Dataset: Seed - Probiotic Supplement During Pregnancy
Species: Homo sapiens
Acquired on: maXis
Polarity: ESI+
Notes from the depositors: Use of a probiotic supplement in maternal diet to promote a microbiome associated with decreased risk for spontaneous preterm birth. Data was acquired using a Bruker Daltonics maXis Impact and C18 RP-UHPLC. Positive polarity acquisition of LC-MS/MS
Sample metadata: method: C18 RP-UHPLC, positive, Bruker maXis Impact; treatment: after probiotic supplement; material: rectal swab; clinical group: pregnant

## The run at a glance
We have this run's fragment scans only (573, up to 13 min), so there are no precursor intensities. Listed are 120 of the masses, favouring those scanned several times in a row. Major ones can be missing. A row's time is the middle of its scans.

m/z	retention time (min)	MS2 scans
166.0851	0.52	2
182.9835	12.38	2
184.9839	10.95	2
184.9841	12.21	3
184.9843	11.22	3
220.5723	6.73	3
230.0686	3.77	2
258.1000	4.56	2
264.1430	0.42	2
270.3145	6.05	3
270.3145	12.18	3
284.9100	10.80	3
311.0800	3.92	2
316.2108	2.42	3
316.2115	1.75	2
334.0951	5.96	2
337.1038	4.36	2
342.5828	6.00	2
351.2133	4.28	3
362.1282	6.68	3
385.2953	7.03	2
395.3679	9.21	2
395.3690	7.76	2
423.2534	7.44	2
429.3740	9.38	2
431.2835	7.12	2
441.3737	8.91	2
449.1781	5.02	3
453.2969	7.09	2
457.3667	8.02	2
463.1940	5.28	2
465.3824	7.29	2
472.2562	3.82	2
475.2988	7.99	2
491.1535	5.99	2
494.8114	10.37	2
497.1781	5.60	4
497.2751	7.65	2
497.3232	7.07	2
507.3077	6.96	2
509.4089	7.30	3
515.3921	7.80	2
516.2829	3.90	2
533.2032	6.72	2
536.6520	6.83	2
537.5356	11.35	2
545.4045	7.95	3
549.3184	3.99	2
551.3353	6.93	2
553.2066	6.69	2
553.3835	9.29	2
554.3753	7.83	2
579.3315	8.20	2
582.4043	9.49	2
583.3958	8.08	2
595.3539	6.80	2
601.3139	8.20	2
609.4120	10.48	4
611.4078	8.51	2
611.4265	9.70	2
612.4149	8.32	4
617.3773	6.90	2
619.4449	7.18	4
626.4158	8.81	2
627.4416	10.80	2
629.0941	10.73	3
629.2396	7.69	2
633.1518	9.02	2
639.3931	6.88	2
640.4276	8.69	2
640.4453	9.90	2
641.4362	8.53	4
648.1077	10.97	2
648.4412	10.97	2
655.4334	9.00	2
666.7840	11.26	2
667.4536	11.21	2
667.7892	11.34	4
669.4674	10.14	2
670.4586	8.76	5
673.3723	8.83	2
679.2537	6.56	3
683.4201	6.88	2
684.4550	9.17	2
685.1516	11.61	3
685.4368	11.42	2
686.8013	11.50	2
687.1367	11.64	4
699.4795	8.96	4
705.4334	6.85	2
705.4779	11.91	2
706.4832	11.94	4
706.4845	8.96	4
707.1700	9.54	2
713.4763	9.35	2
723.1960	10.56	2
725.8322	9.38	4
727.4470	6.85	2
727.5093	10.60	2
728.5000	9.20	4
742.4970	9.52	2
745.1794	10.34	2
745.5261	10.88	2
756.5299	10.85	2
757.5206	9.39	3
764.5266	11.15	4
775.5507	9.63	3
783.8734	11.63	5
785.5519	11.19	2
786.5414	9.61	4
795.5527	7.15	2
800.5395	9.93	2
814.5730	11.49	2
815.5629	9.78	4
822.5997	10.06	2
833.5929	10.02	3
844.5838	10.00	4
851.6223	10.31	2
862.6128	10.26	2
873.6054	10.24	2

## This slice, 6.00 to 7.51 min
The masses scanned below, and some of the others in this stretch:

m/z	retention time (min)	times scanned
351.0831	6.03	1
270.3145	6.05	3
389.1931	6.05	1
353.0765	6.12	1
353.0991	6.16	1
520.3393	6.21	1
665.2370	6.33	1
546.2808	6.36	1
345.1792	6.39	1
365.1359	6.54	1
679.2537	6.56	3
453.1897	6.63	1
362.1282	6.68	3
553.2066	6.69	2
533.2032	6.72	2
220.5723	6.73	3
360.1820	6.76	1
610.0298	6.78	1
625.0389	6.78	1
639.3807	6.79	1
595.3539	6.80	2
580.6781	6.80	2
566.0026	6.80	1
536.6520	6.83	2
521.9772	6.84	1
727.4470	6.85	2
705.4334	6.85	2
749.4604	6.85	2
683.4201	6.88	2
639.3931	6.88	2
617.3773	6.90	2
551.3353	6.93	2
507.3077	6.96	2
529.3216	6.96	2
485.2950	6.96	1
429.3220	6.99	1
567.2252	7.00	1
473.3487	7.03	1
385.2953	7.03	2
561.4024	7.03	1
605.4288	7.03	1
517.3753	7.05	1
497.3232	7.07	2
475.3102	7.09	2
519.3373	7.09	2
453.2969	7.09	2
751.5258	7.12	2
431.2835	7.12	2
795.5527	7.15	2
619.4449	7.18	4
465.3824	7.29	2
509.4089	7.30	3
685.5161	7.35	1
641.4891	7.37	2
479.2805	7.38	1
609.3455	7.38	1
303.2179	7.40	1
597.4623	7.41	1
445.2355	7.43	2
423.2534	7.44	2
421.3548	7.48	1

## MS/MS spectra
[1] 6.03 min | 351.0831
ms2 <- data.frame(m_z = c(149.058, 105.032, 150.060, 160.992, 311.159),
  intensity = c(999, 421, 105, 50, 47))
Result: C18H16NaO6+; most likely C18H16O6 as [M+Na]+. No structure assigned. A better scan would help confirm this.

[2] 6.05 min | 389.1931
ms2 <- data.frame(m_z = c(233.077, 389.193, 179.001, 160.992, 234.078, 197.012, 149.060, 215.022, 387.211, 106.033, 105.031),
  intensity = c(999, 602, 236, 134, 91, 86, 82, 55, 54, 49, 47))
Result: Tentative composition C20H30NaO6+. A better scan would help confirm this.
Fragment ions: 389.193 = precursor; 233.077 = C11H14NaO4+; 149.060 = C9H9O2+; 105.031 = C5H6NaO+

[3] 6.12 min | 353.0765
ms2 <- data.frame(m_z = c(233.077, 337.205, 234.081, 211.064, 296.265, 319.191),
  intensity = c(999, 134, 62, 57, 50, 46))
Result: Tentative composition C18H18KO5+. A better scan would help confirm this. Some main peaks are unassigned, so the spectrum may be mixed.

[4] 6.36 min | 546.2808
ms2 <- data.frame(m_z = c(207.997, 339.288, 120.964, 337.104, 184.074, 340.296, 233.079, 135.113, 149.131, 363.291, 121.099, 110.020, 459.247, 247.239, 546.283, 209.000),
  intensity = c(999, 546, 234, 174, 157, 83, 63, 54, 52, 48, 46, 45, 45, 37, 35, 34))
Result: C24H46NNaO9P+; most likely C24H46NO9P as [M+Na]+. No structure assigned.
Fragment ions: 546.283 = precursor; 340.296 = C22H39NNa+; 110.020 = C3H5NNaO2+

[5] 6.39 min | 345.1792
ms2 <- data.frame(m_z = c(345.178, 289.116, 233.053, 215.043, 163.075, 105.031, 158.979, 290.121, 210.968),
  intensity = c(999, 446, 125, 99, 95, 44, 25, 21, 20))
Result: C15H31NaO5P+; most likely C15H31O5P as [M+Na]+. No structure assigned.
Fragment ions: 345.178 = precursor; 289.116 = C11H23NaO5P+; 233.053 = C7H15NaO5P+; 215.043 = C7H13NaO4P+
Structure candidates for C15H31O5P [M+Na]+, most likely first: butyl 3-dibutoxyphosphorylpropanoate, CCCCOC(=O)CCP(=O)(OCCCC)OCCCC, p=46%; butyl 2-dibutoxyphosphorylpropanoate, CCCCOC(=O)C(C)P(=O)(OCCCC)OCCCC, p=7%; other, p=47%

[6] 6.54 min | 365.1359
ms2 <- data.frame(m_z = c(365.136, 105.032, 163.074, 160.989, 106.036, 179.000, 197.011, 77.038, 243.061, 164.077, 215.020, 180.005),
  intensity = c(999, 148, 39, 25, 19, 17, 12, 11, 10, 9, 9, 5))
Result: [M+Na]+ of C20H22O5; best candidate, uncertain: Di(propylene glycol) dibenzoate, CC(COCC(C)OC(=O)c1ccccc1)OC(=O)c1ccccc1.
Fragment ions: 365.136 = precursor; 243.061 = C12H12NaO4+; 77.038 = C6H5+
Structure candidates for C20H22O5 [M+Na]+, most likely first: Di(propylene glycol) dibenzoate, CC(COCC(C)OC(=O)c1ccccc1)OC(=O)c1ccccc1, p=54%; 2-(2-benzoyloxypropoxy)propyl benzoate, CC(COC(=O)c1ccccc1)OCC(C)OC(=O)c1ccccc1, p=16%; 2-(1-benzoyloxypropan-2-yloxy)propyl benzoate, CC(COC(=O)c1ccccc1)OC(C)COC(=O)c1ccccc1, p=7%; other, p=23%

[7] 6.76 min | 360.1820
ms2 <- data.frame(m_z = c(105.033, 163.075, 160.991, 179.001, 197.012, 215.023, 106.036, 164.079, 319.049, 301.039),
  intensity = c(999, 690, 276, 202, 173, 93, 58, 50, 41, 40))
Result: [M+NH4]+ of C20H22O5; best candidate, uncertain: Di(propylene glycol) dibenzoate, CC(COCC(C)OC(=O)c1ccccc1)OC(=O)c1ccccc1.
Fragment ions: 163.075 = C10H11O2+; 105.033 = C7H5O+
Structure candidates for C20H22O5 [M+NH4]+, most likely first: Di(propylene glycol) dibenzoate, CC(COCC(C)OC(=O)c1ccccc1)OC(=O)c1ccccc1, p=59%; 2-(2-benzoyloxypropoxy)propyl benzoate, CC(COC(=O)c1ccccc1)OCC(C)OC(=O)c1ccccc1, p=14%; 2-(1-benzoyloxypropan-2-yloxy)propyl benzoate, CC(COC(=O)c1ccccc1)OC(C)COC(=O)c1ccccc1, p=6%; 3-(3-benzoyloxypropoxy)propyl benzoate, O=C(OCCCOCCCOC(=O)c1ccccc1)c1ccccc1, p=4%; other, p=17%

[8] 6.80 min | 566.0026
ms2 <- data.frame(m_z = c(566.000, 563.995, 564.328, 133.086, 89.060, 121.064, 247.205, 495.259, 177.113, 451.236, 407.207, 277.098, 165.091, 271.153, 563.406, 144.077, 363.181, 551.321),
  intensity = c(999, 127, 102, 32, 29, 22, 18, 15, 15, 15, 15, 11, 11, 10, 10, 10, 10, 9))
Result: Fragments with one fitting formula: 89.060 C4H9O2+.

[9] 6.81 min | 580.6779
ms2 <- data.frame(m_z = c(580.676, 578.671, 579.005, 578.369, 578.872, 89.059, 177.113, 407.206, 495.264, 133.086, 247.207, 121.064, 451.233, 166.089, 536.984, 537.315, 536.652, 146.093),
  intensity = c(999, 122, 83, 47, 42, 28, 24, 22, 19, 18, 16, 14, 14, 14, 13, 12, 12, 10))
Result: Fragments with one fitting formula: 89.059 C4H9O2+.

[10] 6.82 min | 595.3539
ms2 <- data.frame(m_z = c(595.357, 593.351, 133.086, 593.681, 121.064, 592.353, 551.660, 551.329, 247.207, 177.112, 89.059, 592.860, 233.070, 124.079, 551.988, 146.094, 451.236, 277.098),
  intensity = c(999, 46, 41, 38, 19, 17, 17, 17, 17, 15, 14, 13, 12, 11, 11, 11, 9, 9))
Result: Fragments with one fitting formula: 89.059 C4H9O2+.

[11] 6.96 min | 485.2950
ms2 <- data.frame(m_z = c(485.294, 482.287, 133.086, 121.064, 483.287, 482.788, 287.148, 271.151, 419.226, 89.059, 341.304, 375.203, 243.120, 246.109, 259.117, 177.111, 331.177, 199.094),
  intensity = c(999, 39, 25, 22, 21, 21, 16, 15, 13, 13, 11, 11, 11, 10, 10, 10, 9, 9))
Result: Fragments with one fitting formula: 89.059 C4H9O2+.

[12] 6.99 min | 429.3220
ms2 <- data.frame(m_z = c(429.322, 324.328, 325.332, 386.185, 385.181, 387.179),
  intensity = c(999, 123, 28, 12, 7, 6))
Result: The ion is C24H45O6+. A better scan would help confirm this.

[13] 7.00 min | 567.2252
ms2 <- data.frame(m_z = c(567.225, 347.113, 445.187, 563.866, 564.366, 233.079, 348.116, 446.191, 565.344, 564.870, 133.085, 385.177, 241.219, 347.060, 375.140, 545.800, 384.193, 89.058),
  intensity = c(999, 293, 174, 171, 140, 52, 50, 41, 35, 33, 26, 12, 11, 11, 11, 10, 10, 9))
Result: Tentative composition C29H36NaO10+. A better scan would help confirm this.
Fragment ions: 567.225 = precursor; 133.085 = C6H13O3+

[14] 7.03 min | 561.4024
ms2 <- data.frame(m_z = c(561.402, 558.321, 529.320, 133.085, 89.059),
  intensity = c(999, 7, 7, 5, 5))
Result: Tentative composition C28H58NaO9+. A better scan would help confirm this.

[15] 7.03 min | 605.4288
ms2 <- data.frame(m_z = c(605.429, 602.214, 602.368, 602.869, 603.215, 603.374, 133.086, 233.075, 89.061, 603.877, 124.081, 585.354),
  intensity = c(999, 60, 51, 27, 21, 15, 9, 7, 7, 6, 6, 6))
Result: Tentative composition C32H61O10+. Another ion of the same compound would help confirm this.

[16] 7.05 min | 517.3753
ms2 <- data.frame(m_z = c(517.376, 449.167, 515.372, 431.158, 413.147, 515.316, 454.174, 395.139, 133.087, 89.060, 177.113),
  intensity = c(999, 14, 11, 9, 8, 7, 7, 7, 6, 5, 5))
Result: Tentative composition C26H54NaO8+. A better scan would help confirm this.

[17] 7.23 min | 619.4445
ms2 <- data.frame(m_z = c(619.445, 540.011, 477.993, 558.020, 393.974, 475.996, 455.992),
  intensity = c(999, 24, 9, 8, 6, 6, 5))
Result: Tentative composition C31H64NaO10+. Another ion of the same compound would help confirm this.

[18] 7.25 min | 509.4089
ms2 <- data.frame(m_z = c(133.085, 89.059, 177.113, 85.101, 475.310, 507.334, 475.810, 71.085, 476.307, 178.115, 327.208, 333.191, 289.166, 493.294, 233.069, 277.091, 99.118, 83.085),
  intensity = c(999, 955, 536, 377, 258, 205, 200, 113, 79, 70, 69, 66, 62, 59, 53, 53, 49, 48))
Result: C27H57O8+; most likely C27H56O8 as [M+H]+. No structure assigned. A better scan would help confirm this.
Fragment ions: 99.118 = C7H15+; 85.101 = C6H13+; 83.085 = C6H11+; 71.085 = C5H11+
Structure candidates for C27H56O8 [M+H]+, most likely first: CCCCCCCCCCCCCOCCOCCOCCOCCOCCOCCOCCO, p=14%; CCCCCCCCCCCC(C)OCCOCCOCCOCCOCCOCCOCCO (in silico), p=6%; CC(C)CCCCCCCCCCOCCOCCOCCOCCOCCOCCOCCO, p=3%; other, p=77%

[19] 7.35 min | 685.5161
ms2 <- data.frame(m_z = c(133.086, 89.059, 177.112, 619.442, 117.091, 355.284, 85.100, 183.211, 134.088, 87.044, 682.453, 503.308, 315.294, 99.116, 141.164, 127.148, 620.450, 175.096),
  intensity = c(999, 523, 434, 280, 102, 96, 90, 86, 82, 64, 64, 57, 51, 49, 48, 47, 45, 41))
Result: C35H73O12+; most likely C35H72O12 as [M+H]+. No structure assigned.
Fragment ions: 619.442 = C33H63O10+; 503.308 = C22H47O12+; 355.284 = C21H39O4+; 183.211 = C13H27+; 177.112 = C8H17O4+; 175.096 = C8H15O4+; 141.164 = C10H21+; 133.086 = C6H13O3+; 127.148 = C9H19+; 117.091 = C6H13O2+; 99.116 = C7H15+; 89.059 = C4H9O2+; 87.044 = C4H7O2+; 85.100 = C6H13+
Structure candidates for C35H72O12 [M+H]+, most likely first: CCCCCCCCCCCCCOCCOCCOCCOCCOCCOCCOCCOCCOCCOCCOCCO, p=42%; CC(C)CCCCCCCCCCOCCOCCOCCOCCOCCOCCOCCOCCOCCOCCOCCO, p=5%; other, p=53%

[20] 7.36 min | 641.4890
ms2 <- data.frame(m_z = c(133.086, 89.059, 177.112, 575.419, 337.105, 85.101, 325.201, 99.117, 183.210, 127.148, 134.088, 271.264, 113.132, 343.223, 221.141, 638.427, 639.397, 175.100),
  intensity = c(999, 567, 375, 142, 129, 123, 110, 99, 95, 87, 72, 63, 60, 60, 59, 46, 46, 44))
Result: C33H69O11+; most likely C33H68O11 as [M+H]+. No structure assigned.
Fragment ions: 575.419 = C31H59O9+; 325.201 = C18H29O5+; 271.264 = C17H35O2+; 221.141 = C10H21O5+; 183.210 = C13H27+; 177.112 = C8H17O4+; 133.086 = C6H13O3+; 127.148 = C9H19+; 113.132 = C8H17+; 99.117 = C7H15+; 89.059 = C4H9O2+; 85.101 = C6H13+
Structure candidates for C33H68O11 [M+H]+, most likely first: C13-Alcohol-10-ethoxylate, CCCCCCCCCCCCCOCCOCCOCCOCCOCCOCCOCCOCCOCCOCCO, p=44%; CC(C)CCCCCCCCCCOCCOCCOCCOCCOCCOCCOCCOCCOCCOCCO, p=5%; other, p=51%

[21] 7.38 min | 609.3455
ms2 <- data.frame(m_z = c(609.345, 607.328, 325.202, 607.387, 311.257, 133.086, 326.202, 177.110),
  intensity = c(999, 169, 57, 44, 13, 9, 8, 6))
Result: Tentative composition C34H50NaO8+.

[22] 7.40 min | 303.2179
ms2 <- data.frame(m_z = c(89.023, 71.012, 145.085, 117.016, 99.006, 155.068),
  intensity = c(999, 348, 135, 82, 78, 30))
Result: [M+H]+ of C16H30O5; best candidate, uncertain: dibutyl 2-butoxybutanedioate, CCCCOC(=O)CC(OCCCC)C(=O)OCCCC.
Fragment ions: 145.085 = C7H13O3+; 99.006 = C4H3O3+; 89.023 = C3H5O3+; 71.012 = C3H3O2+
Structure candidates for C16H30O5 [M+H]+, most likely first: dibutyl 2-butoxybutanedioate, CCCCOC(=O)CC(OCCCC)C(=O)OCCCC, p=58%; bis(2-methylpropyl) 2-(2-methylpropoxy)butanedioate, CC(C)COC(=O)CC(OCC(C)C)C(=O)OCC(C)C, p=9%; other, p=33%

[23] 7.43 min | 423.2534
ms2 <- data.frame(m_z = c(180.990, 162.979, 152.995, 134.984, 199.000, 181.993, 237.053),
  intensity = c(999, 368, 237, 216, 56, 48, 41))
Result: [M+H]+ of C20H39O7P; best candidate, uncertain: dibutyl 2-dibutoxyphosphorylbutanedioate, CCCCOC(=O)CC(C(=O)OCCCC)P(=O)(OCCCC)OCCCC.
Fragment ions: 237.053 = C8H14O6P+; 199.000 = C4H8O7P+; 180.990 = C4H6O6P+; 162.979 = C4H4O5P+; 152.995 = C3H6O5P+; 134.984 = C3H4O4P+
Structure candidates for C20H39O7P [M+H]+, most likely first: dibutyl 2-dibutoxyphosphorylbutanedioate, CCCCOC(=O)CC(C(=O)OCCCC)P(=O)(OCCCC)OCCCC, p=64%; other, p=36%

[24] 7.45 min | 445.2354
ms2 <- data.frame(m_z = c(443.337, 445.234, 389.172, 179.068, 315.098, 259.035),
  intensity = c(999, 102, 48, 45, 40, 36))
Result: Appears at about the same time as scan 23, and together they fit one molecule, C20H39O7P, as [M+H]+ there and [M+Na]+ here. The ion is then C20H39NaO7P+.

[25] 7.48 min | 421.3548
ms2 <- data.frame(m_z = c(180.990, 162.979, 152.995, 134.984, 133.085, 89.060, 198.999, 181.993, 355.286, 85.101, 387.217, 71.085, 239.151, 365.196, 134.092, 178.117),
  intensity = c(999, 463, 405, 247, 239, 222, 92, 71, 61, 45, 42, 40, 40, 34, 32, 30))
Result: Tentative composition C23H49O6+. Some main peaks are unassigned, so the spectrum may be mixed.

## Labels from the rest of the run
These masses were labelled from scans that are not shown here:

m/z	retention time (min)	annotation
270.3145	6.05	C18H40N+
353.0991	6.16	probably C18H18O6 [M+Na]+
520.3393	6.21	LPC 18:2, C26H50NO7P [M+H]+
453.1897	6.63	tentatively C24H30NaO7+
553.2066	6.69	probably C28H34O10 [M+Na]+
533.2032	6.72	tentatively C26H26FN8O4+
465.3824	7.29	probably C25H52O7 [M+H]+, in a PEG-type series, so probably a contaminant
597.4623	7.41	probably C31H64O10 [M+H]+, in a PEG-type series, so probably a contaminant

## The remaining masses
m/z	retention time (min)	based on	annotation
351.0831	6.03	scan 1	probably C18H16O6 [M+Na]+
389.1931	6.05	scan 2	tentatively C20H30NaO6+
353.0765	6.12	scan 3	tentatively C18H18KO5+ (the spectrum may be mixed)
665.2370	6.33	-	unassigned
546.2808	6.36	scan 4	probably C24H46NO9P [M+Na]+
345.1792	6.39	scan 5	probably C15H31O5P [M+Na]+
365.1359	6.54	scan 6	tentatively Di(propylene glycol) dibenzoate, C20H22O5 [M+Na]+, usually a lab contaminant
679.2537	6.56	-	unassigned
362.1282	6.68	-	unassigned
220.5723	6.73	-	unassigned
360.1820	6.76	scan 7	tentatively Di(propylene glycol) dibenzoate, C20H22O5 [M+NH4]+, usually a lab contaminant
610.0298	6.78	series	likely an ethoxylated polymer, one of a series 44.026 Da apart in neutral mass
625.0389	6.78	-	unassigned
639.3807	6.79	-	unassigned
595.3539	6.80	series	likely an ethoxylated polymer, one of a series 44.026 Da apart in neutral mass
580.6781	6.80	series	likely an ethoxylated polymer, one of a series 44.026 Da apart in neutral mass
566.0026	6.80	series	likely an ethoxylated polymer, one of a series 44.026 Da apart in neutral mass
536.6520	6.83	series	likely an ethoxylated polymer, one of a series 44.026 Da apart in neutral mass
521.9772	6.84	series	likely an ethoxylated polymer, one of a series 44.026 Da apart in neutral mass
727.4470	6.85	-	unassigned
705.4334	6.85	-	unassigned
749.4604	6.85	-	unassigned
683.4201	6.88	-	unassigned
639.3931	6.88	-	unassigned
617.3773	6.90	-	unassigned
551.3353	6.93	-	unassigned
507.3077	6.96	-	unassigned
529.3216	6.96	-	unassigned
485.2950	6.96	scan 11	unassigned
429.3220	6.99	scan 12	probably C24H45O6+, in a PEG-type series, so probably a contaminant
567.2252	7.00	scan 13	tentatively C29H36NaO10+
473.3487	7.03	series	likely an ethoxylated polymer, one of a series 44.026 Da apart in neutral mass
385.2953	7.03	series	likely an ethoxylated polymer, one of a series 44.026 Da apart in neutral mass
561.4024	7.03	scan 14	tentatively C28H58NaO9+, in a PEG-type series, so probably a contaminant
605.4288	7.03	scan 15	tentatively C32H61O10+, in a PEG-type series, so probably a contaminant
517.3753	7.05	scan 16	tentatively C26H54NaO8+, in a PEG-type series, so probably a contaminant
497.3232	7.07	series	likely an ethoxylated polymer, one of a series 44.026 Da apart in neutral mass
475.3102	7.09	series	likely an ethoxylated polymer, one of a series 44.026 Da apart in neutral mass
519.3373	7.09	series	likely an ethoxylated polymer, one of a series 44.026 Da apart in neutral mass
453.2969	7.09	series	likely an ethoxylated polymer, one of a series 44.026 Da apart in neutral mass
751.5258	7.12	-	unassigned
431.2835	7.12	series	likely an ethoxylated polymer, one of a series 44.026 Da apart in neutral mass
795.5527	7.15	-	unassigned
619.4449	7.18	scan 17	tentatively C31H64NaO10+
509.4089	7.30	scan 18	probably C27H56O8 [M+H]+, in a PEG-type series, so probably a contaminant
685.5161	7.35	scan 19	probably C35H72O12 [M+H]+, in a PEG-type series, so probably a contaminant
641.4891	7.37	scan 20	probably C33H68O11 [M+H]+, in a PEG-type series, so probably a contaminant
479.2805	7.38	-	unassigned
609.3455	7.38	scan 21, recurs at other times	tentatively C34H50NaO8+ (perhaps background, or a peak's tail)
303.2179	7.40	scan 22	tentatively dibutyl 2-butoxybutanedioate, C16H30O5 [M+H]+, usually a lab contaminant
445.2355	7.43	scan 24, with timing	probably [M+Na]+ of the molecule that gives 423.2534 (tentatively dibutyl 2-dibutoxyphosphorylbutanedioate), usually a lab contaminant
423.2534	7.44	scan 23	tentatively dibutyl 2-dibutoxyphosphorylbutanedioate, C20H39O7P [M+H]+, usually a lab contaminant
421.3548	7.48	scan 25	tentatively C23H49O6+ (the spectrum may be mixed), in a PEG-type series, so probably a contaminant

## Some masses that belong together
- At 7.44 min, 2 masses probably come from one molecule, tentatively dibutyl 2-dibutoxyphosphorylbutanedioate (C20H39O7P), usually a lab contaminant: 423.2534 [M+H]+ and 445.2355 [M+Na]+.